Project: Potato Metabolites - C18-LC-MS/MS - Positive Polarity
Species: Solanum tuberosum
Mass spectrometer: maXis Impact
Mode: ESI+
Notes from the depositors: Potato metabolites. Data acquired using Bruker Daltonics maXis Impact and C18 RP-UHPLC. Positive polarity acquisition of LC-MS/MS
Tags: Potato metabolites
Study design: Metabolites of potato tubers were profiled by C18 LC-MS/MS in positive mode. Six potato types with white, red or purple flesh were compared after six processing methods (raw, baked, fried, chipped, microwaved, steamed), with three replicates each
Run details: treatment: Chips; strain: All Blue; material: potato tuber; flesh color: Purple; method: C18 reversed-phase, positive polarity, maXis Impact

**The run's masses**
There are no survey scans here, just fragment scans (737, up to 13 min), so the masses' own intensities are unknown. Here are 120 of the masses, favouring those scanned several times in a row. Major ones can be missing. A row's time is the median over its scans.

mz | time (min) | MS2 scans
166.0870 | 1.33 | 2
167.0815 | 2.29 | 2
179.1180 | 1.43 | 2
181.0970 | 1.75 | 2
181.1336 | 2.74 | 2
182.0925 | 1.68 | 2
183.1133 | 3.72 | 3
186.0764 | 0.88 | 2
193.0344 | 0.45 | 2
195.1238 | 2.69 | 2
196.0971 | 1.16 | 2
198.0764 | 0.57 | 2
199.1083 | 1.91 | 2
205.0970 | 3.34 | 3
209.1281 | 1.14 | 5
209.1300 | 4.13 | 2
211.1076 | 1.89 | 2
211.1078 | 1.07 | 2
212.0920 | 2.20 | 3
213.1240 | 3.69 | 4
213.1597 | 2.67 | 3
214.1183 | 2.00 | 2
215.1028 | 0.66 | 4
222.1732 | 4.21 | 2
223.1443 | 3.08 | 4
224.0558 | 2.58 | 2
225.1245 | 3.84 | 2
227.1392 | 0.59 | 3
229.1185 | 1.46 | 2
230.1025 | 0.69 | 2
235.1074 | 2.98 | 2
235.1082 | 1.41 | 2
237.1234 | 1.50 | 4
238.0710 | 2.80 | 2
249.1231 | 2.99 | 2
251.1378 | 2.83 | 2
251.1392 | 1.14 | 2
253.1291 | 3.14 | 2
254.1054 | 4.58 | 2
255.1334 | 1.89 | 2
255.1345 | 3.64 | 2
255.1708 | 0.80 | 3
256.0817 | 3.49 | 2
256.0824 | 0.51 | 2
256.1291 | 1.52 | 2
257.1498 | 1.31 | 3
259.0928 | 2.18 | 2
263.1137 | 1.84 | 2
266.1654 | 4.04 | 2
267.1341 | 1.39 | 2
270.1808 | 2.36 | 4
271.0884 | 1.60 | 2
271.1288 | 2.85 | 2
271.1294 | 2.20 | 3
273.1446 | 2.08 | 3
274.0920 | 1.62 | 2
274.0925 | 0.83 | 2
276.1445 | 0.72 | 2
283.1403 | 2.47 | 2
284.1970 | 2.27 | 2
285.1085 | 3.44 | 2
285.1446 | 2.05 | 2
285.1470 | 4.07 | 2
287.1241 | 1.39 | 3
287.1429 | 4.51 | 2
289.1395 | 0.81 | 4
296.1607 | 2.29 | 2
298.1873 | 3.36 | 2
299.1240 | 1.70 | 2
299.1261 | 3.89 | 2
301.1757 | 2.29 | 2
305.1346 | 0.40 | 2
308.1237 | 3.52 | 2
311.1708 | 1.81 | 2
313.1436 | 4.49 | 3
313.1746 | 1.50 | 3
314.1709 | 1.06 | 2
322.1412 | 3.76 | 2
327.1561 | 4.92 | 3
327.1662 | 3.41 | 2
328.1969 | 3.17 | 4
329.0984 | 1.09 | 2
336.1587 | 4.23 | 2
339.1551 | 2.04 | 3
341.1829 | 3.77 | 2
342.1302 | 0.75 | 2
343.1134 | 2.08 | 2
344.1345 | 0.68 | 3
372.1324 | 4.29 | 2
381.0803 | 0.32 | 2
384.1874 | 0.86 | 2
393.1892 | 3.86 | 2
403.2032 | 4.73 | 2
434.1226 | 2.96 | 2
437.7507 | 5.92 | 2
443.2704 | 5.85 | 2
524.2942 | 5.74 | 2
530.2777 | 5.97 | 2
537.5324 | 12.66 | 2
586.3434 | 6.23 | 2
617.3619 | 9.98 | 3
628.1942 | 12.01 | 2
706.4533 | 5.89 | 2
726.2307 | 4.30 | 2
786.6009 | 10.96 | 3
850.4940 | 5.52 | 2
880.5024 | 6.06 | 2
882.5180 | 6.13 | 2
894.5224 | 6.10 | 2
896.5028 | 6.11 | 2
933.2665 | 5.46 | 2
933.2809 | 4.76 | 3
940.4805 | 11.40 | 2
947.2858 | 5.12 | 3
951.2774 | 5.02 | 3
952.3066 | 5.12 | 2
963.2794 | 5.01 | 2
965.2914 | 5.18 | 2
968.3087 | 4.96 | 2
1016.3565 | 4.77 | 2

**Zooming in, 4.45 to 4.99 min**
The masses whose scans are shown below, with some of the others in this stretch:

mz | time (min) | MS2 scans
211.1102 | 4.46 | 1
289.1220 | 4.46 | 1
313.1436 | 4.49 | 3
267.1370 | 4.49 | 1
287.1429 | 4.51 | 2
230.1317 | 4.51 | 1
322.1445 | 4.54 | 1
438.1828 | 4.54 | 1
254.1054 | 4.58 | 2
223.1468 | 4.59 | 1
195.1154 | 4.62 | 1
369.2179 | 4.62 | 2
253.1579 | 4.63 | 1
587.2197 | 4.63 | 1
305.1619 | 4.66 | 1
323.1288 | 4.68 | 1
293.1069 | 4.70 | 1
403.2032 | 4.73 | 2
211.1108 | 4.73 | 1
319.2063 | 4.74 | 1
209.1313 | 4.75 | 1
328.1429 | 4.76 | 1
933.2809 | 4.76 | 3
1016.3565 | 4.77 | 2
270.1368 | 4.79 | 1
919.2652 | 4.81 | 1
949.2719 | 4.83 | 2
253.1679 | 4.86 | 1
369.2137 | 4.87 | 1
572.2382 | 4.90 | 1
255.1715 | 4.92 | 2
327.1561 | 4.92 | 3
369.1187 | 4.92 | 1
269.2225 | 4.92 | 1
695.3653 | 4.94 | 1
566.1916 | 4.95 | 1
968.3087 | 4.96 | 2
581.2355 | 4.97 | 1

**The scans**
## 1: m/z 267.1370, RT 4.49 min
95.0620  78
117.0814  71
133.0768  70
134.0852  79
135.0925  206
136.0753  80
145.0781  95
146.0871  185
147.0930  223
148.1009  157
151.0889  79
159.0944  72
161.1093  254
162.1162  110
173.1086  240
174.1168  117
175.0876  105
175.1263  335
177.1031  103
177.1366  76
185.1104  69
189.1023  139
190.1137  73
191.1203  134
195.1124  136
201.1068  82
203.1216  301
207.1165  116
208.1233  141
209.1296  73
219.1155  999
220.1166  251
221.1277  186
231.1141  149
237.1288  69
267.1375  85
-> Mass differences fit C2H4O2 to 207.1165, CH2O2 + H2O to 203.1216. Formula: undetermined. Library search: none.

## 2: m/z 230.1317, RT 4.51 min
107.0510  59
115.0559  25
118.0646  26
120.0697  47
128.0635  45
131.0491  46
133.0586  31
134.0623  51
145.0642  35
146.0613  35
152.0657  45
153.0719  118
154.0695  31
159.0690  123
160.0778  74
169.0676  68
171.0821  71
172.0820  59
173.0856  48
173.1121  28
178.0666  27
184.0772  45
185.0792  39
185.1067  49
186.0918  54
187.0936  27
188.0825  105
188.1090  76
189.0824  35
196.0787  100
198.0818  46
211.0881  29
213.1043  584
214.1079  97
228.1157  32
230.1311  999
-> Mass differences fit NH3 to 213.1043. Formula candidates: C10H20N3OS+, score 0.58. If right, neutral C10H19N3OS, [M+H]+. If C10H20N3OS+: peaks explained: 213.1043 C10H17N2OS+, 188.1090 C9H18NOS+, 169.0676 C9H13OS+, 160.0778 C7H14NOS+, 154.0695 C8H12NS+, 134.0623 C5H12NOS+, 118.0646 C8H8N+. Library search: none.

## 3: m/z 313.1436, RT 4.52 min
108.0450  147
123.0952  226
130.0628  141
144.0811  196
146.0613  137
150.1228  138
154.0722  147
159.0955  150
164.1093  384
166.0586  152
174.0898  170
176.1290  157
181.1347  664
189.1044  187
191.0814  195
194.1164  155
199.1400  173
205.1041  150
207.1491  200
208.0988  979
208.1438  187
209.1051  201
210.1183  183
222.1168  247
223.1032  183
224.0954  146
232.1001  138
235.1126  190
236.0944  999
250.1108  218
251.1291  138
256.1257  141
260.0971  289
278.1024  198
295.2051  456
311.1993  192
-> Fragments with one fitting formula: 144.0811 C10H10N+, 108.0450 C6H6NO+. Formula: undetermined. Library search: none.

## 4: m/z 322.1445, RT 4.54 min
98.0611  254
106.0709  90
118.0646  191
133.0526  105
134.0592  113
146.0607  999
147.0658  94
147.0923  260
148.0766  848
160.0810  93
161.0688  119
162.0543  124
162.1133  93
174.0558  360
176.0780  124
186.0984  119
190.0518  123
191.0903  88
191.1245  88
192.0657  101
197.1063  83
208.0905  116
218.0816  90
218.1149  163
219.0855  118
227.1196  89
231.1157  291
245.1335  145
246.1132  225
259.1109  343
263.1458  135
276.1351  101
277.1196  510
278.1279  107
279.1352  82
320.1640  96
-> Fragments with one fitting formula: 118.0646 C8H8N+, 98.0611 C5H8NO+. Formula candidates: C12H24N3O5S+, score 0.14. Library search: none.

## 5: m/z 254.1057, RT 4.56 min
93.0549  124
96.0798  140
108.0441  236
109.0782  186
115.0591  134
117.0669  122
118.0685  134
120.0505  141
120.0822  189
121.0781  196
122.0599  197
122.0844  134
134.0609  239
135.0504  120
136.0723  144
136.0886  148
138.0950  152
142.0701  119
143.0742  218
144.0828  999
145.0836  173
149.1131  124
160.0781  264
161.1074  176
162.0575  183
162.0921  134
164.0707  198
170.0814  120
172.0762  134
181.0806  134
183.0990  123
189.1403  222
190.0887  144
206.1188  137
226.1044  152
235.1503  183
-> Mass differences fit CH2O2 + H2O to 190.0887. Fragments with one fitting formula: 93.0549 C3H9O3+. Formula: undetermined. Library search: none.

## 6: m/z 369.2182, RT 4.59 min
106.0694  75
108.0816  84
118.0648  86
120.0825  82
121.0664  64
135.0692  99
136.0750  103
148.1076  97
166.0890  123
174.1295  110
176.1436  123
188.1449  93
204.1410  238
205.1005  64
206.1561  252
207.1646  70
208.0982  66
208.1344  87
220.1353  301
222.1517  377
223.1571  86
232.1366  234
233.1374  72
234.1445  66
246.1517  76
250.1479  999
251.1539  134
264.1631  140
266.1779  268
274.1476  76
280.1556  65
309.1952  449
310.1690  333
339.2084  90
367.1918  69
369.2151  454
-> Ion formula probably C22H29N2O3+.
Peak assignments: 108.0816: C7H10N+; 118.0648: C8H8N+; 136.0750: C8H10NO+; 176.1436: C12H18N+; 205.1005: C16H13+; 208.0982: C11H14NO3+; 208.1344: C12H18NO2+; 250.1479: C17H18N2+•; 264.1631: C18H20N2+•; 266.1779: C18H22N2+•; 309.1952: C20H25N2O+ (loss of C2H4O2); 310.1690: C19H22N2O2+•; 339.2084: C21H27N2O2+ (loss of CH2O); 369.2151: C22H29N2O3+ (precursor)

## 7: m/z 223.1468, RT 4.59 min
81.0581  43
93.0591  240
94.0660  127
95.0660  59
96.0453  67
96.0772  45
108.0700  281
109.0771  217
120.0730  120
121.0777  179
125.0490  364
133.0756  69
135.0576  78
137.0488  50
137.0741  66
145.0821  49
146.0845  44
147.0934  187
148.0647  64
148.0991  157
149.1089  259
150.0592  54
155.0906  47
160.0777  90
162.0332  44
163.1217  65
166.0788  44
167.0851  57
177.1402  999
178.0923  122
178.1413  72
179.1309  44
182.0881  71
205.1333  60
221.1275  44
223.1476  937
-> Mass differences fit CH2O2 to 177.1402. Fragments with one fitting formula: 109.0771 C6H9N2+, 96.0453 C5H6NO+, 94.0660 C6H8N+. Formula: undetermined. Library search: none.

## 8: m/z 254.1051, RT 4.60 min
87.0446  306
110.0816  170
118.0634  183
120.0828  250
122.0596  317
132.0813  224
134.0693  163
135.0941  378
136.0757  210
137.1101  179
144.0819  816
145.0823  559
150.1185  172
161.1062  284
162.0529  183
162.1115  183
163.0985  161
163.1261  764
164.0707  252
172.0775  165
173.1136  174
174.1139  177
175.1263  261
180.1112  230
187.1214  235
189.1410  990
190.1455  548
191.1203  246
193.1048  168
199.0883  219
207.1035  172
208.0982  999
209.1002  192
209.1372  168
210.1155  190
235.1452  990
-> Mass differences fit CO2 to 210.1155, CH2O2 to 208.0982. Fragments with one fitting formula: 144.0819 C10H10N+, 132.0813 C9H10N+, 87.0446 C4H7O2+. Formula: undetermined. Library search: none.

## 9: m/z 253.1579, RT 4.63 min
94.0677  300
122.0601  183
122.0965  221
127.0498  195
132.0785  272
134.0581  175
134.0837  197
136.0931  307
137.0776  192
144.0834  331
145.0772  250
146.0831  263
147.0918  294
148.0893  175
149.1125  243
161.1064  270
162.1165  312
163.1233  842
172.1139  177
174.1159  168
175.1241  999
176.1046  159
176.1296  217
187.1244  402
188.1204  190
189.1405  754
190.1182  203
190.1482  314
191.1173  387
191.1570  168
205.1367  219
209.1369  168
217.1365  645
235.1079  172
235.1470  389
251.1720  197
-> Mass differences fit H2O to 235.1470, 2 H2O to 217.1365, CH2O2 + H2O to 189.1405. Formula candidates: C11H26O4P+, score 0.44. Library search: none.

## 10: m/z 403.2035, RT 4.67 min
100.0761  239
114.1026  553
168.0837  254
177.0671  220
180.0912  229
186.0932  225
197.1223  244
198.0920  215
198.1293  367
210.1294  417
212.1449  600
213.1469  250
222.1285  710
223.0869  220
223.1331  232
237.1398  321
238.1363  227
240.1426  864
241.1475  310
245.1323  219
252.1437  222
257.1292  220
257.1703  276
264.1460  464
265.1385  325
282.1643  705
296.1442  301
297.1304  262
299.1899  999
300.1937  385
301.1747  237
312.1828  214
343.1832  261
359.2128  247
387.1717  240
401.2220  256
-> Mass differences fit CO2 to 359.2128, C2H4O2 to 343.1832. Formula: undetermined. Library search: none.

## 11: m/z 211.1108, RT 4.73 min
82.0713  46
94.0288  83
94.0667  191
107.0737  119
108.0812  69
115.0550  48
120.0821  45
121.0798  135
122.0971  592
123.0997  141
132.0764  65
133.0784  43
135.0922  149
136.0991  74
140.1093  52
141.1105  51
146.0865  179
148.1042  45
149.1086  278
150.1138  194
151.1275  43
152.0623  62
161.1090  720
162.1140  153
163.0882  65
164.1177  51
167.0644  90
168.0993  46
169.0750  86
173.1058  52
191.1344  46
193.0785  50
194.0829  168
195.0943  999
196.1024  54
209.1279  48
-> Formula: undetermined. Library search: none.

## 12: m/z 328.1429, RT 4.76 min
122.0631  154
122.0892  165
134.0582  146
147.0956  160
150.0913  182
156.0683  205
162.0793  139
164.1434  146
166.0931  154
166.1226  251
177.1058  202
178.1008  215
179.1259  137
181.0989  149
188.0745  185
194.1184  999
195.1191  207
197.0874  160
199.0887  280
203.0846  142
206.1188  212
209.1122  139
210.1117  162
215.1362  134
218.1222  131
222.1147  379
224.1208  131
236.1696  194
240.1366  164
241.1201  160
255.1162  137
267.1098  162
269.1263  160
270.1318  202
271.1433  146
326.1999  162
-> Fragments with one fitting formula: 164.1434 C11H18N+. Formula: undetermined. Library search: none.

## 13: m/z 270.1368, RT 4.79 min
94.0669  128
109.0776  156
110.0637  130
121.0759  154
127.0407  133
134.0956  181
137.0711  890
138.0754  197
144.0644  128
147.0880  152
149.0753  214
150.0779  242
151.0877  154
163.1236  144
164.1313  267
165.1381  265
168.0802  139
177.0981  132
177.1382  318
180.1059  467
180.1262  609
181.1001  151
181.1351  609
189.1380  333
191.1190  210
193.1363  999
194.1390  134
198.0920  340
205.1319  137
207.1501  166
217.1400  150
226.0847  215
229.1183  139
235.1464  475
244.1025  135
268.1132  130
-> Fragments with one fitting formula: 165.1381 C10H17N2+. Formula: undetermined. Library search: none.

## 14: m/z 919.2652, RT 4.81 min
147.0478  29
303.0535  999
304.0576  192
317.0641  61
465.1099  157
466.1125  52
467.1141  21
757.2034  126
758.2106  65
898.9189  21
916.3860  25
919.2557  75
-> Ion C39H51O25+, likely [M+H]+ of C39H50O25; structure open.
Peak assignments: 303.0535: C8H15O12+; 317.0641: C16H13O7+; 757.2034: C29H41O23+
Possible structures for C39H50O25 [M+H]+ (probability): 0.10 CC1OC(OCC2OC(OC3C(Oc4c(-c5ccc(O)c(O)c5)oc5cc(OC6OC(C)C(O)C(O)C6O)cc(O)c5c4=O)OC(CO)C(O)C3O)C(O)C(O)C2O)C(O)C(O)C1O; 0.07 CC1OC(OCC2OC(Oc3c(-c4ccc(O)c(O)c4)oc4cc(OC5OC(CO)C(O)C(O)C5O)cc(O)c4c3=O)C(OC3OC(C)C(O)C(O)C3O)C(O)C2O)C(O)C(O)C1O; 0.07 Quercetin 3-(glucosyl-(1->4)-rhamnoside) 7-rutinoside, CC1OC(OCC2OC(Oc3cc(O)c4c(=O)c(OC5OC(C)C(OC6OC(CO)C(O)C(O)C6O)C(O)C5O)c(-c5ccc(O)c(O)c5)oc4c3)C(O)C(O)C2O)C(O)C(O)C1O; 0.05 CC1OC(OCC2OC(Oc3c(-c4ccc(O)c(O)c4)oc4cc(O)c(O)cc4c3=O)C(OC3OC(C)C(O)C(OC4OC(CO)C(O)C(O)C4O)C3O)C(O)C2O)C(O)C(O)C1O; 0.71 other

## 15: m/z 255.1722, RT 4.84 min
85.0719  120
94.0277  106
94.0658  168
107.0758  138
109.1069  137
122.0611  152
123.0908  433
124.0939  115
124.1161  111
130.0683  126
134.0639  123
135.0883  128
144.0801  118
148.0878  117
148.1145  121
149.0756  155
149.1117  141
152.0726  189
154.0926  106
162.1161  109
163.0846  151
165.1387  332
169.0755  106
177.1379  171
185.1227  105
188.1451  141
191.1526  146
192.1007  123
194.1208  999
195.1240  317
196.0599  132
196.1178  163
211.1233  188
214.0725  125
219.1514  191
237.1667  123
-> Ion formula probably C13H23N2O3+. This scan alone may not settle the call. Some main peaks are unassigned, so the spectrum may be mixed.

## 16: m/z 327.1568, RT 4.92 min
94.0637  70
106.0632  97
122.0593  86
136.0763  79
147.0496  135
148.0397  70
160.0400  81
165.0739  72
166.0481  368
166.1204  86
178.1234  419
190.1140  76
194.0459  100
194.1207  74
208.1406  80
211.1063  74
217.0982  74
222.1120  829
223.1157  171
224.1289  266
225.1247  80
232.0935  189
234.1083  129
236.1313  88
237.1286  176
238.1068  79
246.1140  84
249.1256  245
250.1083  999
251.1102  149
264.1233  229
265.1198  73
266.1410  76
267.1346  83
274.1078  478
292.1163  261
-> Ion C15H23N2O6+, likely [M+H]+ of C15H22N2O6; structure open.
Peak assignments: 122.0593: C7H8NO+; 136.0763: C8H10NO+; 148.0397: C8H6NO2+; 160.0400: C9H6NO2+; 178.1234: C11H16NO+; 194.0459: C9H8NO4+; 211.1063: C10H15N2O3+; 217.0982: C12H13N2O2+; 222.1120: C12H16NO3+; 224.1289: C12H18NO3+; 225.1247: C11H17N2O3+; 238.1068: C12H16NO4+ (loss of C3H7NO2); 246.1140: C14H16NO3+; 250.1083: C13H16NO4+ (loss of C2H7NO2); 264.1233: C14H18NO4+ (loss of CH5NO2); 265.1198: C13H17N2O4+ (loss of C2H6O2); 267.1346: C13H19N2O4+ (loss of C2H4O2); 274.1078: C15H16NO4+ (loss of 2 H2O + NH3); 292.1163: C15H18NO5+ (loss of H2O + NH3)

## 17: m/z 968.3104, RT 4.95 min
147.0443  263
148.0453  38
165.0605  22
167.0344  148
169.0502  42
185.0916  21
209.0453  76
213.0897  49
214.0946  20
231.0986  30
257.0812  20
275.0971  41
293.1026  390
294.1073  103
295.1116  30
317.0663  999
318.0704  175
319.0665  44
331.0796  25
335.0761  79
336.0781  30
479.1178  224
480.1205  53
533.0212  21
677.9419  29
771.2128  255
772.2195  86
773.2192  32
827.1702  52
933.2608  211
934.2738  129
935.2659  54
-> Ion formula probably C43H54NO24+.
Peak assignments: 147.0443: C9H7O2+; 167.0344: C8H7O4+; 169.0502: C8H9O4+; 209.0453: C10H9O5+; 213.0897: C14H13O2+; 275.0971: C8H19O10+; 293.1026: C15H17O6+; 317.0663: C16H13O7+; 319.0665: C12H15O10+; 335.0761: C16H15O8+; 479.1178: C22H23O12+; 933.2608: C43H49O23+ (loss of H2O + NH3); 934.2738: C43H50O23+•

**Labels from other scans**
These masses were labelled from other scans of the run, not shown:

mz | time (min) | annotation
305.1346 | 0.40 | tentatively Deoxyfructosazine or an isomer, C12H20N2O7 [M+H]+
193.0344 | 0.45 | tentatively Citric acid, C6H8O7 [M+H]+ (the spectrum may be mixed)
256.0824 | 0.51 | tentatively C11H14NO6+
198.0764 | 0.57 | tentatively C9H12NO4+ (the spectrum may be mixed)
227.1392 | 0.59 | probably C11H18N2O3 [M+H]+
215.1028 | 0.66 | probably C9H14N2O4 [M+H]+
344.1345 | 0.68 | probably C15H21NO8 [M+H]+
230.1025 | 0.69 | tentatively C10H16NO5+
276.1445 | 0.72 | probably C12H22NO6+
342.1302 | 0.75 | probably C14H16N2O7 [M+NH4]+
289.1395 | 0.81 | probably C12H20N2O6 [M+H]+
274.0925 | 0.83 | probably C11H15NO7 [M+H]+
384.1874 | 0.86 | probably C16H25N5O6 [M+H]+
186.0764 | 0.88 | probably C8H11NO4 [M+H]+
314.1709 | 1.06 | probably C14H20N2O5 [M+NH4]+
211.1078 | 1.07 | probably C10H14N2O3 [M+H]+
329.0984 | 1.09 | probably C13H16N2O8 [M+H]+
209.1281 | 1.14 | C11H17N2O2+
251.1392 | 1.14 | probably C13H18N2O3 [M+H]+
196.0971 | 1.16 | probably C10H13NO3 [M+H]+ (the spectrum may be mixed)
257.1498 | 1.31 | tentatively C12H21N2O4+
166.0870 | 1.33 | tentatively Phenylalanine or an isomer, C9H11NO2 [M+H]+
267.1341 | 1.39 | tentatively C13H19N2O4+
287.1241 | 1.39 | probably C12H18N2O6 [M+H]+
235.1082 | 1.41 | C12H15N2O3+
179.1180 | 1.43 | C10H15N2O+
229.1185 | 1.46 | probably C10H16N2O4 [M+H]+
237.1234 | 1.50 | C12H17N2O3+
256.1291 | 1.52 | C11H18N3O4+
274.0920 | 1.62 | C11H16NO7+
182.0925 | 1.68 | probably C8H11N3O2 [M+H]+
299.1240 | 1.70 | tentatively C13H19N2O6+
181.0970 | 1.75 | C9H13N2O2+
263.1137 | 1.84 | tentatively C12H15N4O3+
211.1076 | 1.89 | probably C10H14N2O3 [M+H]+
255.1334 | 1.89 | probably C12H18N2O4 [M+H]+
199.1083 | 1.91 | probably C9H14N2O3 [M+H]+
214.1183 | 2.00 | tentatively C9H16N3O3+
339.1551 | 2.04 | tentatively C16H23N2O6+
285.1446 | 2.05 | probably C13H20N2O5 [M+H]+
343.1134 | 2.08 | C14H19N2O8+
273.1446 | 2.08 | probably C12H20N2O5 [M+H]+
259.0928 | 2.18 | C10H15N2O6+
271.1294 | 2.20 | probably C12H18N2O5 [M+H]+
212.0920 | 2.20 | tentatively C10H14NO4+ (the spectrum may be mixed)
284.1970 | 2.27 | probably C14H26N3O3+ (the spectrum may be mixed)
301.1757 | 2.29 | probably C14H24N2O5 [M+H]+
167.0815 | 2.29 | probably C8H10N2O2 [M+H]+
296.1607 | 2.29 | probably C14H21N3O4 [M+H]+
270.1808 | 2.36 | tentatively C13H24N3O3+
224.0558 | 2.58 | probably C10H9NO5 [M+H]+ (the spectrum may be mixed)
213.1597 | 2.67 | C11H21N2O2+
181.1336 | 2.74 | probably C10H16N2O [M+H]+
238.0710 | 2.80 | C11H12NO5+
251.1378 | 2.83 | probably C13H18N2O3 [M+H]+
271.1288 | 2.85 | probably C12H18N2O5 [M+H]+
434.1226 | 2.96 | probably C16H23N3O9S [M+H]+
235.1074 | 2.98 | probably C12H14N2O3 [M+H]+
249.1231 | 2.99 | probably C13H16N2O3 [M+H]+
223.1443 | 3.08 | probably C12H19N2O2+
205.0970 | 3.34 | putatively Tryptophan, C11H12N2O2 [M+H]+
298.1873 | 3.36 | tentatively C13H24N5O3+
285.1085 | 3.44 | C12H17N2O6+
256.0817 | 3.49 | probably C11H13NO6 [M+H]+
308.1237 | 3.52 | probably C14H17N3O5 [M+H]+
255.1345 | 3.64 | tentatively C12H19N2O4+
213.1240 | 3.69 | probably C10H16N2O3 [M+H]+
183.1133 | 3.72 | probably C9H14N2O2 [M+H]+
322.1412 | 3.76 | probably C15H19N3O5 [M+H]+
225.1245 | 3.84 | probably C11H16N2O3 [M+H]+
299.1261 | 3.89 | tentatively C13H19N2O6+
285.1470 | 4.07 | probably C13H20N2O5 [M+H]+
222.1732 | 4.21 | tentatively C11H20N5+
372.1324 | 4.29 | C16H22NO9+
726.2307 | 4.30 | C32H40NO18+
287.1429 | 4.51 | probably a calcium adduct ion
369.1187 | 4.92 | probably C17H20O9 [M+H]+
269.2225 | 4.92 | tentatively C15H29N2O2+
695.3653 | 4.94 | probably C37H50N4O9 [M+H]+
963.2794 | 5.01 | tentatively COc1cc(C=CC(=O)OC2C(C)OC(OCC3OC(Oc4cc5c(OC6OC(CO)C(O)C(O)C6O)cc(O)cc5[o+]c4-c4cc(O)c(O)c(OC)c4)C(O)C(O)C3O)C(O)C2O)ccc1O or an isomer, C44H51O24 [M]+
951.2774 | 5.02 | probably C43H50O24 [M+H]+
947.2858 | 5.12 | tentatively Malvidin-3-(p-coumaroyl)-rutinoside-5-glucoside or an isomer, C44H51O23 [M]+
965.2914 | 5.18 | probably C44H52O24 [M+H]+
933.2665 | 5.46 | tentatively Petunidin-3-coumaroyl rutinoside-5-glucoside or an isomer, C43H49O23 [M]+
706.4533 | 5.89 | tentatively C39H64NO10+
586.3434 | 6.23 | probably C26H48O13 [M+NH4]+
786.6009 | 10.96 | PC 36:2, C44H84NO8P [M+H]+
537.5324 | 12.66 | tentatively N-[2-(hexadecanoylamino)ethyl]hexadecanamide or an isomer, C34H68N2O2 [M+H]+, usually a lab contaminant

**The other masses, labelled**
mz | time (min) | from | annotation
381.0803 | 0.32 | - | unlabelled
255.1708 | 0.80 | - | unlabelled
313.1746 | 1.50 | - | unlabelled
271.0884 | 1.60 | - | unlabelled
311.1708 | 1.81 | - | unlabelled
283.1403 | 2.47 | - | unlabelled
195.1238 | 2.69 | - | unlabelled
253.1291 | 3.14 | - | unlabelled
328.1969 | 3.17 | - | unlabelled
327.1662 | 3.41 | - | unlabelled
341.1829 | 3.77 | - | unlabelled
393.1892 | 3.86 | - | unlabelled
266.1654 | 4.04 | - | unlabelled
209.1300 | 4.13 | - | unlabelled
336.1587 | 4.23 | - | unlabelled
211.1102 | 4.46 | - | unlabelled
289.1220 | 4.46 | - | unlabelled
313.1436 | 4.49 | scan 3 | unlabelled
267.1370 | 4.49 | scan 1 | unlabelled
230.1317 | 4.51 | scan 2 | unlabelled
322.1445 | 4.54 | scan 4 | unlabelled
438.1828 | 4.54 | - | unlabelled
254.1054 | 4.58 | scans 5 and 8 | unlabelled
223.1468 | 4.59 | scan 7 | unlabelled
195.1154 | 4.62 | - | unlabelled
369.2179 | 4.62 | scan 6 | tentatively C22H29N2O3+
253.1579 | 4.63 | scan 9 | unlabelled
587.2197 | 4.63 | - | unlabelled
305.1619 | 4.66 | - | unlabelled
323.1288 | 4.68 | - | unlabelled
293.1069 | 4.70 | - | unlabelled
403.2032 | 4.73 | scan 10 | unlabelled
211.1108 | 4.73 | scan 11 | unlabelled
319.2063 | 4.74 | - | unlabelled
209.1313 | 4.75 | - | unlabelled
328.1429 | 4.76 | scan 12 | unlabelled
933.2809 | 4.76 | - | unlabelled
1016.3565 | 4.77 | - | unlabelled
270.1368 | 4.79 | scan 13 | unlabelled
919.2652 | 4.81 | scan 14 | probably C39H50O25 [M+H]+
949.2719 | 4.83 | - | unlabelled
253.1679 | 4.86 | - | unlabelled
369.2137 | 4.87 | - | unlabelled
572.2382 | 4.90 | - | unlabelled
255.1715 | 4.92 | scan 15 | tentatively C13H23N2O3+ (the spectrum may be mixed)
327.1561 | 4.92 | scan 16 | probably C15H22N2O6 [M+H]+
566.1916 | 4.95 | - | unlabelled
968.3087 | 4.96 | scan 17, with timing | probably [M+NH4]+ of the molecule that gives 951.2774 (C43H50O24)
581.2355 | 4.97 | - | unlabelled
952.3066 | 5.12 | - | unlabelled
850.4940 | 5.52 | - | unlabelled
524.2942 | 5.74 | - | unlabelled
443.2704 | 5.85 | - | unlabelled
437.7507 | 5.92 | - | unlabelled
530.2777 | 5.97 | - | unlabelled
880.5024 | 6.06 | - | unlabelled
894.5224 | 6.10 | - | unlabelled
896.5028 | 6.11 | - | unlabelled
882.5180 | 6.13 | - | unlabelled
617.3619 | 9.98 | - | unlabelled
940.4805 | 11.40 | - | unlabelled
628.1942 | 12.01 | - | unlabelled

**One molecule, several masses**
- At 5.02 min, 2 masses probably come from one molecule, C43H50O24: 951.2774 [M+H]+ and 968.3087 [M+NH4]+.